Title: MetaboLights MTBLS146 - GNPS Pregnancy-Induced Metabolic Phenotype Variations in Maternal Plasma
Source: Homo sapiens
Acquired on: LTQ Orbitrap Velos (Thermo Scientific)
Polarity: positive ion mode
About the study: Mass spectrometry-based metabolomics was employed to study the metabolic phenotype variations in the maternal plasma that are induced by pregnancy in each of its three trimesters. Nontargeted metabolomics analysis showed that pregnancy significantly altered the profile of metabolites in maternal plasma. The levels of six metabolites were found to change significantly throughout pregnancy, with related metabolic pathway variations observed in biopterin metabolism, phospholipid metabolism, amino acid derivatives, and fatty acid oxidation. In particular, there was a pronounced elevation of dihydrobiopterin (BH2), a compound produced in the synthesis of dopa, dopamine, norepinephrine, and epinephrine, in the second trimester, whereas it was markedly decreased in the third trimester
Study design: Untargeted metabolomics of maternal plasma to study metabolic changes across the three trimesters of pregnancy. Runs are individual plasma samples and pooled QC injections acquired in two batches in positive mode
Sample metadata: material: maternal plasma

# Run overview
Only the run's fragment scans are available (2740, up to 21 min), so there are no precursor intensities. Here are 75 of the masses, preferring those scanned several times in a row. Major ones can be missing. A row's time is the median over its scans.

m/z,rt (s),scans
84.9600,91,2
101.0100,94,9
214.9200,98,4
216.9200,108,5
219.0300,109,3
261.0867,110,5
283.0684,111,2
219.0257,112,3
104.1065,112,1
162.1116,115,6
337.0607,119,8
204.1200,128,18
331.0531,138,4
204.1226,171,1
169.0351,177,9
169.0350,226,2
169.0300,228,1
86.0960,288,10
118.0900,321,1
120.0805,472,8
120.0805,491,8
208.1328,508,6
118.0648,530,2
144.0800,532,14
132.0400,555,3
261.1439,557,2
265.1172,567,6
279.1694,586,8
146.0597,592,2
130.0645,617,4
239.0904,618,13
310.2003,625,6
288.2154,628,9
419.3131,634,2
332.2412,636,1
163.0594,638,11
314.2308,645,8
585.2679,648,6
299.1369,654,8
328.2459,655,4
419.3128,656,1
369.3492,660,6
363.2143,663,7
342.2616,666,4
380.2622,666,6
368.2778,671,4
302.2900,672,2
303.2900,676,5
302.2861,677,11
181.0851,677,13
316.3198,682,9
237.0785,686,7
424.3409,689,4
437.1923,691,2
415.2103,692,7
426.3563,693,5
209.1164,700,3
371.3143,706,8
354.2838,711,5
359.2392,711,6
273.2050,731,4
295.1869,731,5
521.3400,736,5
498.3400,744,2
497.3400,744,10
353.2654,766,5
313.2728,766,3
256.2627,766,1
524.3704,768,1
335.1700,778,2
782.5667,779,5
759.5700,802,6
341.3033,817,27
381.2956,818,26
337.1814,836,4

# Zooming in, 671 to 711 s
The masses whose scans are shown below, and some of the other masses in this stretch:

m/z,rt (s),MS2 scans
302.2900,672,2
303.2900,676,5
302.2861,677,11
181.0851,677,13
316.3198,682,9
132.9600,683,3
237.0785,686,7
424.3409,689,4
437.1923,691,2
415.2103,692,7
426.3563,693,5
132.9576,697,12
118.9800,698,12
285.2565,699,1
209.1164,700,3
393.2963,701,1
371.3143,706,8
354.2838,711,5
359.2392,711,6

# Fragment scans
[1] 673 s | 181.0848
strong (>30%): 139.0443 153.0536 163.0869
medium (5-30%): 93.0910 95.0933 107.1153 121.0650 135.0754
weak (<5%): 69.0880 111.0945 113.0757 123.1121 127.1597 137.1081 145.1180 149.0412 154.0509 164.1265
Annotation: Ion formula probably C10H13O3+. A better scan would help confirm this. Some main peaks are unassigned, so the spectrum may be mixed.

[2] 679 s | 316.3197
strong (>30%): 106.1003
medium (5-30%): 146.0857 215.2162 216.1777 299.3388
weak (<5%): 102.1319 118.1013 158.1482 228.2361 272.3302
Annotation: Ion formula probably C19H42NO2+. A better scan would help confirm this. Some main peaks are unassigned, so the spectrum may be mixed.

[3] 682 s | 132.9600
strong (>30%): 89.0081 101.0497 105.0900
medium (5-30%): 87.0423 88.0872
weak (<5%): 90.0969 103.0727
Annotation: Likely inorganic or metal-containing ion. A better scan would help confirm this. (p = 0.78)

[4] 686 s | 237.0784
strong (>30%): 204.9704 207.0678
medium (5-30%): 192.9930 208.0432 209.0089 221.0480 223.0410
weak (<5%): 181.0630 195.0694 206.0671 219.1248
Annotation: Likely siloxane background ion. A better scan would help confirm this. (p = 0.93)

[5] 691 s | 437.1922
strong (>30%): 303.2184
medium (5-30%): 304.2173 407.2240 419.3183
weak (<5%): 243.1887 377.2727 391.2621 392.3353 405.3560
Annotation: Ion formula probably C24H30NaO6+. Another ion of the same compound would help confirm this. Some main peaks are unassigned, so the spectrum may be mixed.

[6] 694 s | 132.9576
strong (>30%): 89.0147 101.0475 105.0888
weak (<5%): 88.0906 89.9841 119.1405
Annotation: Likely inorganic or metal-containing ion. A better scan would help confirm this. (p = 0.71)

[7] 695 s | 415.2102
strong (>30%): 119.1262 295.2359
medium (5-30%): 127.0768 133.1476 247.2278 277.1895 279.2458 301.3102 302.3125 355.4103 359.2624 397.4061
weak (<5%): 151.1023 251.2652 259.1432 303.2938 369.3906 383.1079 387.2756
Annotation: Ion formula probably C24H31O6+. A better scan would help confirm this. Some main peaks are unassigned, so the spectrum may be mixed.

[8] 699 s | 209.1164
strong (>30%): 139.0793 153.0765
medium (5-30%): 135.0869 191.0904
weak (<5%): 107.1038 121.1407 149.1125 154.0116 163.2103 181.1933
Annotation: Ion formula probably C12H17O3+. A better scan would help confirm this. Some main peaks are unassigned, so the spectrum may be mixed.

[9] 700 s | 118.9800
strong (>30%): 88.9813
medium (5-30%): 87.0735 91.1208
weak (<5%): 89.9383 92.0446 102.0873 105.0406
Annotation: Likely inorganic or metal-containing ion. A better scan would help confirm this. (p = 0.78)

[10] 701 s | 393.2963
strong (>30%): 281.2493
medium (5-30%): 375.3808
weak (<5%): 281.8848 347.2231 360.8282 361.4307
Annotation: Ion formula probably C22H42NaO4+. Another ion of the same compound would help confirm this. (p = 0.75).
Peaks:
281.2493 C18H33O2+

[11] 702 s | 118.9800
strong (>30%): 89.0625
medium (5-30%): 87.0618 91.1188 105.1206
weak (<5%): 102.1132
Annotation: Likely inorganic or metal-containing ion. A better scan would help confirm this. (p = 0.78)

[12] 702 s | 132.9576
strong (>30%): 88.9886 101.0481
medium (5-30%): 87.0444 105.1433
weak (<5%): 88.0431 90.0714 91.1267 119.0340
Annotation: Likely inorganic or metal-containing ion. A better scan would help confirm this. (p = 0.64)

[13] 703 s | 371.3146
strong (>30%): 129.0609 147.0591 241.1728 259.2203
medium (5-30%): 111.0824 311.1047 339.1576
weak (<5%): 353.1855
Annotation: Ion formula probably C22H43O4+. A better scan would help confirm this. Some main peaks are unassigned, so the spectrum may be mixed.

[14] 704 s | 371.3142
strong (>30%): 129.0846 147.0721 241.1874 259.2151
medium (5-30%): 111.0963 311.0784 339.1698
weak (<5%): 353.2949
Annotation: Ion formula probably C22H43O4+. A better scan would help confirm this. Some main peaks are unassigned, so the spectrum may be mixed.

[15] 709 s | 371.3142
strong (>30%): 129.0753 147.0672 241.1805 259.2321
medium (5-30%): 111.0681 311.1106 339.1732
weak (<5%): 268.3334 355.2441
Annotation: Ion formula probably C22H43O4+. A better scan would help confirm this. Some main peaks are unassigned, so the spectrum may be mixed.

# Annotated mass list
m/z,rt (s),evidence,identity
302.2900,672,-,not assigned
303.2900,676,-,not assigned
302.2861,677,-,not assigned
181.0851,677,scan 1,tentatively C10H13O3+ (the spectrum may be mixed)
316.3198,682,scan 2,tentatively C19H42NO2+ (the spectrum may be mixed)
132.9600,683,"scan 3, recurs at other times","probably an inorganic or metal-containing ion (perhaps background, or a peak's tail)"
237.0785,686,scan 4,probably a siloxane background ion
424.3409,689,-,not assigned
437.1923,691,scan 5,tentatively C24H30NaO6+ (the spectrum may be mixed)
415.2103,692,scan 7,tentatively C24H31O6+ (the spectrum may be mixed)
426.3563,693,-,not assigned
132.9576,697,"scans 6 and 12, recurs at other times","probably an inorganic or metal-containing ion (perhaps background, or a peak's tail)"
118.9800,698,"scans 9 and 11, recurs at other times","probably an inorganic or metal-containing ion (perhaps background, or a peak's tail)"
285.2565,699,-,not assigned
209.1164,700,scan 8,tentatively C12H17O3+ (the spectrum may be mixed)
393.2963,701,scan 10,tentatively C22H42NaO4+
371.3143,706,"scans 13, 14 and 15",tentatively C22H43O4+ (the spectrum may be mixed)
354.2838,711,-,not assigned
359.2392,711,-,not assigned